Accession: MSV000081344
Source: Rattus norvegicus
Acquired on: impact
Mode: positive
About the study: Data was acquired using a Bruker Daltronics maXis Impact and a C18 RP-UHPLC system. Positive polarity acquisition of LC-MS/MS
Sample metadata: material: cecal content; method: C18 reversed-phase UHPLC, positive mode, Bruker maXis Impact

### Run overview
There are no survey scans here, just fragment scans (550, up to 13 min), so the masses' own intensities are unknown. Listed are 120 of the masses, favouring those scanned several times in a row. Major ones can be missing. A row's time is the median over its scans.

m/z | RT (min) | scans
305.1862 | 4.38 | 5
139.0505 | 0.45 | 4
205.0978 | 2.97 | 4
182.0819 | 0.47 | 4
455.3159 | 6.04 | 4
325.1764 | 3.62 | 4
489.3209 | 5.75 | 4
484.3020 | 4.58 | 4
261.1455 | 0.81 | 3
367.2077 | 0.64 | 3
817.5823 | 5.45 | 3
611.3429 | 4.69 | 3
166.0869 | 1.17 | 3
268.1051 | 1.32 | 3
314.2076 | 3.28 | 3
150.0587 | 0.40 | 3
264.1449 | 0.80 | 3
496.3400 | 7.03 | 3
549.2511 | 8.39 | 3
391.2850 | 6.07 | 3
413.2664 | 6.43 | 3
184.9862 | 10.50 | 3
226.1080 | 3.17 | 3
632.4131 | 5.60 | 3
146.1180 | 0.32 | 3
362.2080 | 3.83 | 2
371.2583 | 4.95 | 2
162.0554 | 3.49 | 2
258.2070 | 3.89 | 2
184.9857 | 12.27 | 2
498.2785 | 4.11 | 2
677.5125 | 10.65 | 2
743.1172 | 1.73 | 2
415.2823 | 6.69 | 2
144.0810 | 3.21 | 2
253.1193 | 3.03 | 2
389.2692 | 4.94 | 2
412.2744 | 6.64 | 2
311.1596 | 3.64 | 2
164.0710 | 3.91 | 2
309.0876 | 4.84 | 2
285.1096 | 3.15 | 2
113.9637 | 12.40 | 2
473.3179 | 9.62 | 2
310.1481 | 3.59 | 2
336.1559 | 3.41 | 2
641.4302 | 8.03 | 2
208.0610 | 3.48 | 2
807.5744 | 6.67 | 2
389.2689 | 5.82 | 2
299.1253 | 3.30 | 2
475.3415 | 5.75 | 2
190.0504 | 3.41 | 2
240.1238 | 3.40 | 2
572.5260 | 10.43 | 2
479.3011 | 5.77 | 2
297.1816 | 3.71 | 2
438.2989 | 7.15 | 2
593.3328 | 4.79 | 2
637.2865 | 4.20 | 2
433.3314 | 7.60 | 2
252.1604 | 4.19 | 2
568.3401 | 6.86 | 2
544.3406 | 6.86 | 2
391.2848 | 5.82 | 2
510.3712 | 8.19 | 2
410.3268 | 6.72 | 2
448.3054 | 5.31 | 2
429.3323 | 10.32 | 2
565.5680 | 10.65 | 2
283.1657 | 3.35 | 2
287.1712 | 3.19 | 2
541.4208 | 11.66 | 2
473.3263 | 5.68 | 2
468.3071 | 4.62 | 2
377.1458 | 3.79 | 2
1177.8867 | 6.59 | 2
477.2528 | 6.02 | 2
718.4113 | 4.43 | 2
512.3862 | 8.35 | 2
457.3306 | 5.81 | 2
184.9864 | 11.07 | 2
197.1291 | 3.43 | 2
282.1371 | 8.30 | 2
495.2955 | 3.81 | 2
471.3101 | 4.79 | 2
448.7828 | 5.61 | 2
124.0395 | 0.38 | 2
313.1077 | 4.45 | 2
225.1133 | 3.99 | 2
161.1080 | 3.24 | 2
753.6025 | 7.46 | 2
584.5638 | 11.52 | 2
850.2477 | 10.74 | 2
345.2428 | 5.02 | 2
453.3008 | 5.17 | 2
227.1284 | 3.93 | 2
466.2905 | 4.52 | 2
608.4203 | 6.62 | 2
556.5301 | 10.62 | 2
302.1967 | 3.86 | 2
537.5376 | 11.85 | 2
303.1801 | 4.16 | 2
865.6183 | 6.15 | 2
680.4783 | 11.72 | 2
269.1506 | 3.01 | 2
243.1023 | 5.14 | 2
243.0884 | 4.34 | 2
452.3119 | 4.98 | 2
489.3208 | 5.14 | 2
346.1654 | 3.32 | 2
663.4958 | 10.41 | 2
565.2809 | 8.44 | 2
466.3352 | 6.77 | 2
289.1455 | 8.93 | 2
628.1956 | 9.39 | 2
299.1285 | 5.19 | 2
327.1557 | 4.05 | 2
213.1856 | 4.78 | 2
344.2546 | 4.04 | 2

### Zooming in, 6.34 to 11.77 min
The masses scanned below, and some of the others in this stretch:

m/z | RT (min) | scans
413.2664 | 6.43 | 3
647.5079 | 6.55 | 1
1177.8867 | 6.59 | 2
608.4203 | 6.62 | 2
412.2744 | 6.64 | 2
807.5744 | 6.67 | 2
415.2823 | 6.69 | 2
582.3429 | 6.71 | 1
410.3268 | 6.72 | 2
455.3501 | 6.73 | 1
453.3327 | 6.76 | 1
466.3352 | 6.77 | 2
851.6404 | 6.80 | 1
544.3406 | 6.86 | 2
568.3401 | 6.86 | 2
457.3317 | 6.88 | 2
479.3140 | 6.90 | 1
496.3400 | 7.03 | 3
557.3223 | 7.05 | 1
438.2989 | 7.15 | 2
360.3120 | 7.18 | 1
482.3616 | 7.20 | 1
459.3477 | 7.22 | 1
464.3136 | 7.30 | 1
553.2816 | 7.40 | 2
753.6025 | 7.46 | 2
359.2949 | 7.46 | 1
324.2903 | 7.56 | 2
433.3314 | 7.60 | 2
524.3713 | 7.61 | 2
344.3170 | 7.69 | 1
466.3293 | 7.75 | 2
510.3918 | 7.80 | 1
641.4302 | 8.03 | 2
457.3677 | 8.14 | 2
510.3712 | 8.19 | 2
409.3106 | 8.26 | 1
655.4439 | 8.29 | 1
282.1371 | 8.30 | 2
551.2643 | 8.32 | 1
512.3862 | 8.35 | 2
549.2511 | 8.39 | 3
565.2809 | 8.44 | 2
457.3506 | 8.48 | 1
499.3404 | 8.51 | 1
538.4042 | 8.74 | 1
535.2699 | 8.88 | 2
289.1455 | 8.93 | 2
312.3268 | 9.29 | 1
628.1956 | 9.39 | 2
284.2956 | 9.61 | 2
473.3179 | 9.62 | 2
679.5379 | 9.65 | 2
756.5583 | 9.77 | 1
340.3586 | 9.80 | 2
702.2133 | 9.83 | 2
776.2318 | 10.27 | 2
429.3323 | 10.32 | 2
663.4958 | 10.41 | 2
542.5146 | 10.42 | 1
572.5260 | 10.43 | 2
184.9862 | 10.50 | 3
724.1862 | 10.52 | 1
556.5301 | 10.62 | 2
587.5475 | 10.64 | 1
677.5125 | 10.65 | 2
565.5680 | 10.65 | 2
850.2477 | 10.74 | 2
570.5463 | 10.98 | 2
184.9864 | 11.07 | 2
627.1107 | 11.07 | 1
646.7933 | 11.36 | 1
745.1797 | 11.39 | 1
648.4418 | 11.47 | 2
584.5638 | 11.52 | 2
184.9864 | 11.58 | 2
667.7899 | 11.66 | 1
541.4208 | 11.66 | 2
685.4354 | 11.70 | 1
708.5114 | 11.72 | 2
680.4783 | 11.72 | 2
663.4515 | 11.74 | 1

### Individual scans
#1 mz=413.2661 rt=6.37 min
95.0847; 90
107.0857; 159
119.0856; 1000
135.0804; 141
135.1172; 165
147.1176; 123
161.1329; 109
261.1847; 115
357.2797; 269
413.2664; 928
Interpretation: Likely formula C24H38O4 ([M+Na]+, ion C24H38NaO4+).
Assigned peaks: 261.1847 = C17H25O2+ | 161.1329 = C12H17+ | 147.1176 = C11H15+ | 135.1172 = C10H15+ | 135.0804 = C9H11O+ | 119.0856 = C9H11+ | 107.0857 = C8H11+ | 95.0847 = C7H11+
Possible structures for C24H38O4 [M+Na]+ (probability): 25% CC(CCC(=O)O)C1CCC2C3CC(=O)C4CC(O)CCC4(C)C3CCC12C | 14% 7alpha-hydroxy-3-oxo-5beta-cholan-24-oate, CC(CCC(=O)O)C1CCC2C3C(O)CC4CC(=O)CCC4(C)C3CCC12C | 14% 12alpha-hydroxy-3-oxo-5beta-cholan-24-oate, CC(CCC(=O)O)C1CCC2C3CCC4CC(=O)CCC4(C)C3CC(O)C12C | 47% other

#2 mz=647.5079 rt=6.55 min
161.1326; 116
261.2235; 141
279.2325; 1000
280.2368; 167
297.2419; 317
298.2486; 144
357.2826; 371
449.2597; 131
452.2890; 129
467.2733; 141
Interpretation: Small ions: 161.1326 C12H17+. No confident formula. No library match.

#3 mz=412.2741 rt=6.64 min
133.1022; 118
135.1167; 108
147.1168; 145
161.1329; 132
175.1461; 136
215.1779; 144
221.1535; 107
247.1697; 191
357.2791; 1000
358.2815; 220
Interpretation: Small ions: 161.1329 C12H17+, 147.1168 C11H15+, 135.1167 C10H15+, 133.1022 C10H13+. No confident formula. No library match.

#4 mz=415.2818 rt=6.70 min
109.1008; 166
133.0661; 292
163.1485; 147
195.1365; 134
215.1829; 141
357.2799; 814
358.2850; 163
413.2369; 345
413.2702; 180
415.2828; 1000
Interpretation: [M+Na]+ of C24H40O4; a weak lead is Deoxycholic acid, CC(CCC(=O)O)C1CCC2C3CCC4CC(O)CCC4(C)C3CC(O)C12C or something close to it. Likely class: Steroids and steroid derivatives.
Assigned peaks: 415.2828 = C24H40NaO4+ precursor | 357.2799 = C24H37O2+ | 195.1365 = C10H20NaO2+ | 163.1485 = C12H19+ | 109.1008 = C8H13+
Possible structures for C24H40O4 [M+Na]+ (probability): 11% Deoxycholic acid, CC(CCC(=O)O)C1CCC2C3CCC4CC(O)CCC4(C)C3CC(O)C12C | 6% ChenoDeoxyCholic acid, CC(CCC(=O)O)C1CCC2C3C(O)CC4CC(O)CCC4(C)C3CCC12C | 4% CC(CCC(=O)O)C1CCC2C3CCC4CC(O)CCC4(C)C3C(O)CC12C | 3% Hyodeoxycholic acid, CC(CCC(=O)O)C1CCC2C3CC(O)C4CC(O)CCC4(C)C3CCC12C | 3% Avideoxycholic acid, CC(CCC(=O)O)C1C(O)CC2C3CCC4CC(O)CCC4(C)C3CCC21C | 73% other

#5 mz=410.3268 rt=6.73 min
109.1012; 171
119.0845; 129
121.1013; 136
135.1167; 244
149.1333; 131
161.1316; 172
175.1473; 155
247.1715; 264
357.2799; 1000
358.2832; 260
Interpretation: Comes out with scan 4, and the two masses fit one molecule, C24H40O4, as [M+Na]+ there and [M+NH4]+ here. C24H40O4, [M+NH4]+: Deoxycholic acid or an isomer (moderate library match). CC(CCC(=O)O)C1CCC2C3CCC4CC(O)CCC4(C)C3CC(O)C12C Alternative with the same formula: ChenoDeoxyCholic acid (CC(CCC(=O)O)C1CCC2C3C(O)CC4CC(O)CCC4(C)C3CCC12C). (Steroids and steroid derivatives).
Assigned peaks: 357.2799 = C24H37O2+ | 175.1473 = C13H19+ | 149.1333 = C11H17+ | 135.1167 = C10H15+ | 121.1013 = C9H13+ | 109.1012 = C8H13+

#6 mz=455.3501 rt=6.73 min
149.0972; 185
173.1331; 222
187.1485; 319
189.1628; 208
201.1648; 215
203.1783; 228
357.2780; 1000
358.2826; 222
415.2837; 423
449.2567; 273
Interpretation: Small ions: 173.1331 C13H17+. No confident formula. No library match.

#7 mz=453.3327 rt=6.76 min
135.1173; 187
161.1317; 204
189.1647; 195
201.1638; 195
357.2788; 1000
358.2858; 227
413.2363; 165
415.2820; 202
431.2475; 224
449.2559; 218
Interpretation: Best ion formula, uncertain: C25H45N2O5+.
Assigned peaks: 358.2858 = C24H38O2+• | 357.2788 = C24H37O2+ | 201.1638 = C15H21+ | 189.1647 = C14H21+ | 161.1317 = C12H17+ | 135.1173 = C10H15+
Possible structures for C25H41NO5 [M+NH4]+ (probability): 15% CC(CCC(=O)O)C1CCC2C3CCC4CC(OC(N)=O)CCC4(C)C3CC(O)C12C (in silico) | 85% other

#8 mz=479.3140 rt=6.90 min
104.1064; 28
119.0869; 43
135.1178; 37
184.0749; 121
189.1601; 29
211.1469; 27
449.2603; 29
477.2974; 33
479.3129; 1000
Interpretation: Small ions: 135.1178 C10H15+, 104.1064 C5H14NO+. No confident formula. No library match.

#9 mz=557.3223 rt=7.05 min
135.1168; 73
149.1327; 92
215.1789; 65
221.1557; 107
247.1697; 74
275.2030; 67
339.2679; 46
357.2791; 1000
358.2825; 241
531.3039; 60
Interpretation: Small ions: 149.1327 C11H17+, 135.1168 C10H15+. No confident formula. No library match.

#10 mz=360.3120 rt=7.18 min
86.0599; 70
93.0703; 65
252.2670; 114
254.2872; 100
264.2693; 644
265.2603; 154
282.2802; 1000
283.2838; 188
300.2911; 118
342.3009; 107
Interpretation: Tentatively the lipid Cer 20:0;O3 (C20H41NO4, [M+H]+).
Assigned peaks: 342.3009 = C20H40NO3+ | 300.2911 = C18H38NO2+ | 282.2802 = C18H36NO+ | 264.2693 = C18H34N+ | 93.0703 = C7H9+ | 86.0599 = C4H8NO+

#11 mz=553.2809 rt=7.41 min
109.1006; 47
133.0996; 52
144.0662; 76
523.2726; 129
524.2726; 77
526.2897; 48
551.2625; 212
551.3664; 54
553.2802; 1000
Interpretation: Small ions: 144.0662 C6H10NO3+, 109.1006 C8H13+. No confident formula. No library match.

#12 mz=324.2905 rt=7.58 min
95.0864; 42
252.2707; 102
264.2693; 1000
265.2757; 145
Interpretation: Likely the lipid Cer 20:1;O2 (C20H39NO3, [M+H-H2O]+).
Assigned peaks: 264.2693 = C18H34N+ | 95.0864 = C7H11+

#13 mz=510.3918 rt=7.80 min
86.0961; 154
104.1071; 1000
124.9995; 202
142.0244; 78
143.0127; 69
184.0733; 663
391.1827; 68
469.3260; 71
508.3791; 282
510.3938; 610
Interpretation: Likely the lipid LPC O-18:0 (C26H56NO6P, [M+H]+).
Assigned peaks: 510.3938 = C26H57NO6P+ precursor | 184.0733 = C5H15NO4P+ | 124.9995 = C2H6O4P+ | 104.1071 = C5H14NO+ | 86.0961 = C5H12N+

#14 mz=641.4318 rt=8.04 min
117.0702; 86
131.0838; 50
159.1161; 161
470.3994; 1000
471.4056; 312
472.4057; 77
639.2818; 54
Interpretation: Small ions: 159.1161 C12H15+, 117.0702 C9H9+. No confident formula. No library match.

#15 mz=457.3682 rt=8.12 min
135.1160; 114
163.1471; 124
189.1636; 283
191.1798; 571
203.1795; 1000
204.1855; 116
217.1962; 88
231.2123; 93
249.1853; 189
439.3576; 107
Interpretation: [M+H]+ of C30H48O3; a weak lead is Oleanolic acid, CC1(C)CCC2(C(=O)O)CCC3(C)C(=CCC4C5(C)CCC(O)C(C)(C)C5CCC43C)C2C1 or something close to it. Likely class: Prenol lipids.
Assigned peaks: 439.3576 = C30H47O2+ | 249.1853 = C16H25O2+ | 231.2123 = C17H27+ | 217.1962 = C16H25+ | 203.1795 = C15H23+ | 191.1798 = C14H23+ | 189.1636 = C14H21+
Possible structures for C30H48O3 [M+H]+ (probability): 21% Oleanolic acid, CC1(C)CCC2(C(=O)O)CCC3(C)C(=CCC4C5(C)CCC(O)C(C)(C)C5CCC43C)C2C1 | 12% Ursolic acid, CC1CCC2(C(=O)O)CCC3(C)C(=CCC4C5(C)CCC(O)C(C)(C)C5CCC43C)C2C1C | 7% Katonic acid, CC1(C(=O)O)CCC2(C)CCC3(C)C(=CCC4C5(C)CCC(O)C(C)(C)C5CCC43C)C2C1 | 5% Ursolic acid (Malol), CC1CC(C(=O)O)C2CCC3(C)C(=CCC4C5(C)CCC(O)C(C)(C)C5CCC43C)C2C1C | 5% Oleanolic Acid (Caryophyllin), CC1(C)CC(C(=O)O)C2CCC3(C)C(=CCC4C5(C)CCC(O)C(C)(C)C5CCC43C)C2C1 | 50% other

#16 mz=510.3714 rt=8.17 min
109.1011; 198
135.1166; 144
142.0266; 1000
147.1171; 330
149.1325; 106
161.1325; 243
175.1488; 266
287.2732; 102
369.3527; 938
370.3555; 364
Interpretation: Tentatively CC(C)CCCC(C)C1CCC2C3CC=C4CC(OP(=O)(O)OCCN)CCC4(C)C3CCC12C (C29H52NO4P, [M+H]+). Likely class: Steroids and steroid derivatives.
Assigned peaks: 369.3527 = C27H45+ | 287.2732 = C21H35+ | 175.1488 = C13H19+ | 161.1325 = C12H17+ | 149.1325 = C11H17+ | 147.1171 = C11H15+ | 142.0266 = C2H9NO4P+ | 135.1166 = C10H15+ | 109.1011 = C8H13+
Possible structures for C29H52NO4P [M+H]+ (probability): 57% CC(C)CCCC(C)C1CCC2C3CC=C4CC(OP(=O)(O)OCCN)CCC4(C)C3CCC12C | 4% CC(C)CCCC(C)C1CCC2C3CC=C4CC(NCCOP(=O)(O)O)CCC4(C)C3CCC12C (in silico) | 39% other

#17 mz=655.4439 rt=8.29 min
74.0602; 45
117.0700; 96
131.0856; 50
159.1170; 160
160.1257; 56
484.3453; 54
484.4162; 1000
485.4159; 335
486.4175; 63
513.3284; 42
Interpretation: Small ions: 159.1170 C12H15+, 131.0856 C10H11+, 117.0700 C9H9+. No confident formula. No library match.

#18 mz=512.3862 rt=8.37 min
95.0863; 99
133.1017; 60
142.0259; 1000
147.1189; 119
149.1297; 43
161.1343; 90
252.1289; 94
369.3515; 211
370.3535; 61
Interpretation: Likely formula C29H54NO4P ([M+H]+, ion C29H55NO4P+). Likely class: Steroids and steroid derivatives.
Assigned peaks: 369.3515 = C27H45+ | 142.0259 = C2H9NO4P+ | 133.1017 = C10H13+ | 95.0863 = C7H11+
Possible structures for C29H54NO4P [M+H]+ (probability): 16% CC(C)CCCC(C)C1CCC2C3CCC4CC(OP(=O)(O)OCCN)CCC4(C)C3CCC12C (in silico) | 84% other

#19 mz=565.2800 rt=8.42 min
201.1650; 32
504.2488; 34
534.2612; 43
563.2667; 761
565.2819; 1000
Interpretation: Formula candidates: C27H42N4O7P+ 0.11. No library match.

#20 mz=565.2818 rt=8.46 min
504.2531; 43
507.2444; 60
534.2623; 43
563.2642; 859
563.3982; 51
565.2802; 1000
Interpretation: Formula candidates: C33H41O8+ 0.25; C28H46NaO8S+ 0.12. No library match.

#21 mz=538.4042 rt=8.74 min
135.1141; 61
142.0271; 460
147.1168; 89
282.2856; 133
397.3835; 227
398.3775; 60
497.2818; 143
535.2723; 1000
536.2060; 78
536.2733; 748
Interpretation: Precursor loses C2H8NO4P to 397.3835. Small ions: 147.1168 C11H15+. No confident formula. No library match.

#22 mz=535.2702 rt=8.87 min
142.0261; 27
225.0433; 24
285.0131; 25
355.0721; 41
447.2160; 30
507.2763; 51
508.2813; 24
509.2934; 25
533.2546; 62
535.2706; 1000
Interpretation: Reads as siloxane background ion. A better scan would help confirm this.

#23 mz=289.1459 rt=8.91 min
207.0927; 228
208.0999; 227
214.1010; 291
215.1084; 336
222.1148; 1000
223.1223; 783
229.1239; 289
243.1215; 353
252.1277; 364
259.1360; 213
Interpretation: Precursor loses CH2O to 259.1360, C2H4O2 to 229.1239. No confident formula. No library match.

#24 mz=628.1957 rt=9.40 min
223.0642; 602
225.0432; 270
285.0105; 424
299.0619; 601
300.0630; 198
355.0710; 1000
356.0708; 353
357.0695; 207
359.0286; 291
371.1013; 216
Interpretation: Reads as siloxane background ion.

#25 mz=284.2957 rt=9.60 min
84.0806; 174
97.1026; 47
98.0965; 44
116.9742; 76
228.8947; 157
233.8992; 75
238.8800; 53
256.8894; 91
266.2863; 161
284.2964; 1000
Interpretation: Likely formula C18H37NO ([M+H]+, ion C18H38NO+).

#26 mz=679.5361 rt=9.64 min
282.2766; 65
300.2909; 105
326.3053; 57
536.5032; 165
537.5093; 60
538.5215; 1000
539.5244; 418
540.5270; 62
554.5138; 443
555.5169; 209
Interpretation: Tentatively the lipid PE-Cer 34:0;O3 (C36H75N2O7P, [M+H]+).
Assigned peaks: 554.5138 = C34H68NO4+ | 538.5215 = C34H68NO3+ | 536.5032 = C34H66NO3+ | 326.3053 = C20H40NO2+ | 300.2909 = C18H38NO2+

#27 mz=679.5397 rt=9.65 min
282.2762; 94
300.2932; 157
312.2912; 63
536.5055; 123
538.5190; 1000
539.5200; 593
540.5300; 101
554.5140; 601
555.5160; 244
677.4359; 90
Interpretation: Tentatively the lipid PE-Cer 34:0;O3 (C36H75N2O7P, [M+H]+).
Assigned peaks: 554.5140 = C34H68NO4+ | 538.5190 = C34H68NO3+ | 536.5055 = C34H66NO3+ | 312.2912 = C19H38NO2+

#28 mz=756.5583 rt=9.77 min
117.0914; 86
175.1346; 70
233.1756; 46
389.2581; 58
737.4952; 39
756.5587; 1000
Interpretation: Tentatively the lipid HexCer 34:0;O4 (C40H79NO10, [M+Na]+). This ion alone may not settle the call.
Assigned peaks: 756.5587 = C40H79NNaO10+ precursor | 389.2581 = C23H35NO4+• | 233.1756 = C12H25O4+ | 117.0914 = C6H13O2+

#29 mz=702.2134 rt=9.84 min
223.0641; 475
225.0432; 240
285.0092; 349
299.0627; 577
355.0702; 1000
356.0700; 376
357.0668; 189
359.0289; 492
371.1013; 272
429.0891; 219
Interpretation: Reads as siloxane background ion.

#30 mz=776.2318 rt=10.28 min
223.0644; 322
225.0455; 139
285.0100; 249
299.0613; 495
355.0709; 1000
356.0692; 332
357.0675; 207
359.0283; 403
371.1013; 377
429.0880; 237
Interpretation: Reads as siloxane background ion.

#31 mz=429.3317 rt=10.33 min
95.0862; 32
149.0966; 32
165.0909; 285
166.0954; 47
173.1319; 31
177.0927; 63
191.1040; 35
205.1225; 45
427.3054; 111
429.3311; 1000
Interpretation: Small ions: 173.1319 C13H17+, 149.0966 C10H13O+, 95.0862 C7H11+. No confident formula. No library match.

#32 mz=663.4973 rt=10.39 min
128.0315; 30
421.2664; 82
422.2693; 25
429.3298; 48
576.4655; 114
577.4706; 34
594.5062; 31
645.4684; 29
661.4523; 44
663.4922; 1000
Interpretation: [M+Na]+ of C36H68N2O7; a weak lead is Topostin D (D640), CCCCCCCCCCCCCC(CC(=O)NCC(=O)NC(CO)C(=O)O)OC(=O)CCCCCCCCCCCC(C)C or something close to it. Likely class: Carboxylic acids and derivatives.
Assigned peaks: 663.4922 = C36H68N2NaO7+ precursor | 576.4655 = C35H62NO5+ | 429.3298 = C21H46N2NaO5+ | 421.2664 = C21H38N2NaO5+ | 128.0315 = C3H7NNaO3+

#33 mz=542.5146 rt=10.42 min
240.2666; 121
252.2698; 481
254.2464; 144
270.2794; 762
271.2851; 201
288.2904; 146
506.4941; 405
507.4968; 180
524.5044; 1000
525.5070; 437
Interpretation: Likely formula C33H67NO4 ([M+H]+, ion C33H68NO4+). Likely class: Sphingolipids.
Assigned peaks: 524.5044 = C33H66NO3+ | 506.4941 = C33H64NO2+ | 288.2904 = C17H38NO2+ | 270.2794 = C17H36NO+ | 252.2698 = C17H34N+

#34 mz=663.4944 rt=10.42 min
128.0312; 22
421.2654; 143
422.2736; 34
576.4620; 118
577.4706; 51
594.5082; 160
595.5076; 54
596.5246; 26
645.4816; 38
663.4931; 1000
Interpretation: [M+Na]+ of C36H68N2O7; a weak lead is Topostin D (D640), CCCCCCCCCCCCCC(CC(=O)NCC(=O)NC(CO)C(=O)O)OC(=O)CCCCCCCCCCCC(C)C or something close to it. Likely class: Carboxylic acids and derivatives.
Assigned peaks: 663.4931 = C36H68N2NaO7+ precursor | 645.4816 = C36H66N2NaO6+ | 595.5076 = C35H67N2O5+ | 594.5082 = C36H68NO5+ | 421.2654 = C21H38N2NaO5+ | 128.0312 = C3H7NNaO3+

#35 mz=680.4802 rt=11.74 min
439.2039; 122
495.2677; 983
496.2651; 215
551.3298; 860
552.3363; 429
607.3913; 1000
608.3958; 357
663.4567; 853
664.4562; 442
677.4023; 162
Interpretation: [M+NH4]+ of C42H63O4P, probably Tris(2,4-di-tert-butylphenyl)phosphate, CC(C)(C)c1ccc(OP(=O)(Oc2ccc(C(C)(C)C)cc2C(C)(C)C)Oc2ccc(C(C)(C)C)cc2C(C)(C)C)c(C(C)(C)C)c1. Likely class: Organic phosphoric acids and derivatives.
Assigned peaks: 663.4567 = C42H64O4P+ | 607.3913 = C38H56O4P+ | 552.3363 = C34H49O4P+• | 551.3298 = C34H48O4P+ | 495.2677 = C30H40O4P+ | 439.2039 = C26H32O4P+
Possible structures for C42H63O4P [M+NH4]+ (probability): 80% Tris(2,4-di-tert-butylphenyl)phosphate, CC(C)(C)c1ccc(OP(=O)(Oc2ccc(C(C)(C)C)cc2C(C)(C)C)Oc2ccc(C(C)(C)C)cc2C(C)(C)C)c(C(C)(C)C)c1 | 20% other

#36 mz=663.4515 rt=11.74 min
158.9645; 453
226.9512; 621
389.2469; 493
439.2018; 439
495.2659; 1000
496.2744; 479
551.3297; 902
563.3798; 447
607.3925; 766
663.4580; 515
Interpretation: Elutes with scan 35, and the two masses fit one molecule, C42H63O4P, as [M+NH4]+ there and [M+H]+ here. So this ion is probably C42H64O4P+.

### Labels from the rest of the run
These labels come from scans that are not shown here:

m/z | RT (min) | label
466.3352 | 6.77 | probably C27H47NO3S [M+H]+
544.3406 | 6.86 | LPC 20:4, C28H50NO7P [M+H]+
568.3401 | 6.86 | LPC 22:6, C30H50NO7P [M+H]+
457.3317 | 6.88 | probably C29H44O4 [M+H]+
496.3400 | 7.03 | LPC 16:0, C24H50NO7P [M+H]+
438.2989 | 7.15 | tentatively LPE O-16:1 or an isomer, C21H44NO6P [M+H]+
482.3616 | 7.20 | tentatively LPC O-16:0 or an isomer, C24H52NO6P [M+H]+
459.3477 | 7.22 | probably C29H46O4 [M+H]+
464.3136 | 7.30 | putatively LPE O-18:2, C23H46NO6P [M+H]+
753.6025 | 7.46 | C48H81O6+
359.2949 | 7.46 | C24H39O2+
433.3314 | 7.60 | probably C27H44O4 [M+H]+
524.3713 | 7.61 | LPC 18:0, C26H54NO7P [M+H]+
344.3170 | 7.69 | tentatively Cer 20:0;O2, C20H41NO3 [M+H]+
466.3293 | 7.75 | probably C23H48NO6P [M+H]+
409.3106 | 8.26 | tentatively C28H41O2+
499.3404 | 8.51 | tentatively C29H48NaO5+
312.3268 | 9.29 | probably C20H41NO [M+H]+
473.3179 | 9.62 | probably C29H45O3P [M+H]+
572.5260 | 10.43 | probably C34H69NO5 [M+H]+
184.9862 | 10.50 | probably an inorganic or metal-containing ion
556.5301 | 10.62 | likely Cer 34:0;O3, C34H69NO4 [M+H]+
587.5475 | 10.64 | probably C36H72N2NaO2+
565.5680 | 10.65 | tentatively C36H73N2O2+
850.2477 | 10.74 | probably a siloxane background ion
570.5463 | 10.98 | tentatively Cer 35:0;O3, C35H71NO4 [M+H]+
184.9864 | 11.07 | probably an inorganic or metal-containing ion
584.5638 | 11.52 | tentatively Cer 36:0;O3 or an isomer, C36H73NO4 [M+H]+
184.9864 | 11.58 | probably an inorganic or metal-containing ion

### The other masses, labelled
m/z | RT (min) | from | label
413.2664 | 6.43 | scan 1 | probably C24H38O4 [M+Na]+
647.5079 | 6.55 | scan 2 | unknown
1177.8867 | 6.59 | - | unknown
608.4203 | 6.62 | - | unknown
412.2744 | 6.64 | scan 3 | unknown
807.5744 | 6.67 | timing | probably [2M+Na]+ of the molecule that gives 410.3268 (tentatively Deoxycholic acid or an isomer)
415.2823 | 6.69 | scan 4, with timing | probably [M+Na]+ of the molecule that gives 410.3268 (tentatively Deoxycholic acid or an isomer)
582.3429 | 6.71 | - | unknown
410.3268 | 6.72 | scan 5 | tentatively Deoxycholic acid or an isomer, C24H40O4 [M+NH4]+
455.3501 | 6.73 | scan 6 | unknown
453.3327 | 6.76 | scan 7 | tentatively C25H45N2O5+
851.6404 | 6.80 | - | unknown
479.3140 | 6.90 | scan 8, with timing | probably [M+Na]+ of the molecule that gives 457.3317 (C29H44O4)
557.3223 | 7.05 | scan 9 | unknown
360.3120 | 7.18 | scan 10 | tentatively Cer 20:0;O3, C20H41NO4 [M+H]+
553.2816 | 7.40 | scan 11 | unknown
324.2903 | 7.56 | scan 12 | likely Cer 20:1;O2, C20H39NO3 [M+H-H2O]+
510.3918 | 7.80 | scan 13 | likely LPC O-18:0, C26H56NO6P [M+H]+
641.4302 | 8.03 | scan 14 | unknown
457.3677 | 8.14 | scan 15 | tentatively Oleanolic acid or an isomer, C30H48O3 [M+H]+
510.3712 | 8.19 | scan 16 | tentatively CC(C)CCCC(C)C1CCC2C3CC=C4CC(OP(=O)(O)OCCN)CCC4(C)C3CCC12C, C29H52NO4P [M+H]+
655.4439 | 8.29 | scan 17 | unknown
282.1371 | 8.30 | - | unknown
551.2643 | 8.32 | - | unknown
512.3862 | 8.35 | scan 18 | probably C29H54NO4P [M+H]+
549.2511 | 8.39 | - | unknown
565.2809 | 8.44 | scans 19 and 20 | unknown
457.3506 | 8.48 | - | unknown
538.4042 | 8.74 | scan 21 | unknown
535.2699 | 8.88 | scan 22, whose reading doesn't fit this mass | unknown
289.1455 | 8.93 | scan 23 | unknown
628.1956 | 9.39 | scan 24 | probably a siloxane background ion
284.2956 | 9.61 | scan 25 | probably C18H37NO [M+H]+
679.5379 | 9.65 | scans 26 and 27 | tentatively PE-Cer 34:0;O3, C36H75N2O7P [M+H]+
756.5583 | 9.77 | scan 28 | tentatively HexCer 34:0;O4, C40H79NO10 [M+Na]+
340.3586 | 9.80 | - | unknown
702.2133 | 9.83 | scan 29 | probably a siloxane background ion
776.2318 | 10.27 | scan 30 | probably a siloxane background ion
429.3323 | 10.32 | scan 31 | unknown
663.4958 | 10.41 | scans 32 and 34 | tentatively Topostin D (D640) or an isomer, C36H68N2O7 [M+Na]+
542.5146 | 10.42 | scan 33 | probably C33H67NO4 [M+H]+
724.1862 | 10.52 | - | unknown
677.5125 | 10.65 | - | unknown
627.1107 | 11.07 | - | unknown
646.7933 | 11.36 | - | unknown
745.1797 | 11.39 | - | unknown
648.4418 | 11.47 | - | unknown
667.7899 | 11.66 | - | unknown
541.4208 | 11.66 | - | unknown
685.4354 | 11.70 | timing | probably [M+Na]+ of the molecule that gives 680.4783 (likely Tris(2,4-di-tert-butylphenyl)phosphate), usually a lab contaminant
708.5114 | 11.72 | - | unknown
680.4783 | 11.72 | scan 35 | likely Tris(2,4-di-tert-butylphenyl)phosphate, C42H63O4P [M+NH4]+, usually a lab contaminant
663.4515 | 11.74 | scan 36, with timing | probably [M+H]+ of the molecule that gives 680.4783 (likely Tris(2,4-di-tert-butylphenyl)phosphate), usually a lab contaminant

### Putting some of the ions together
- At 6.72 min, 3 masses probably come from one molecule, tentatively Deoxycholic acid or an isomer (C24H40O4): 410.3268 [M+NH4]+, 415.2823 [M+Na]+ and 807.5744 [2M+Na]+.
- At 6.88 min, 2 masses probably come from one molecule, C29H44O4: 457.3317 [M+H]+ and 479.3140 [M+Na]+.
- At 11.72 min, 3 masses probably come from one molecule, likely Tris(2,4-di-tert-butylphenyl)phosphate (C42H63O4P), usually a lab contaminant: 680.4783 [M+NH4]+, 663.4515 [M+H]+ and 685.4354 [M+Na]+.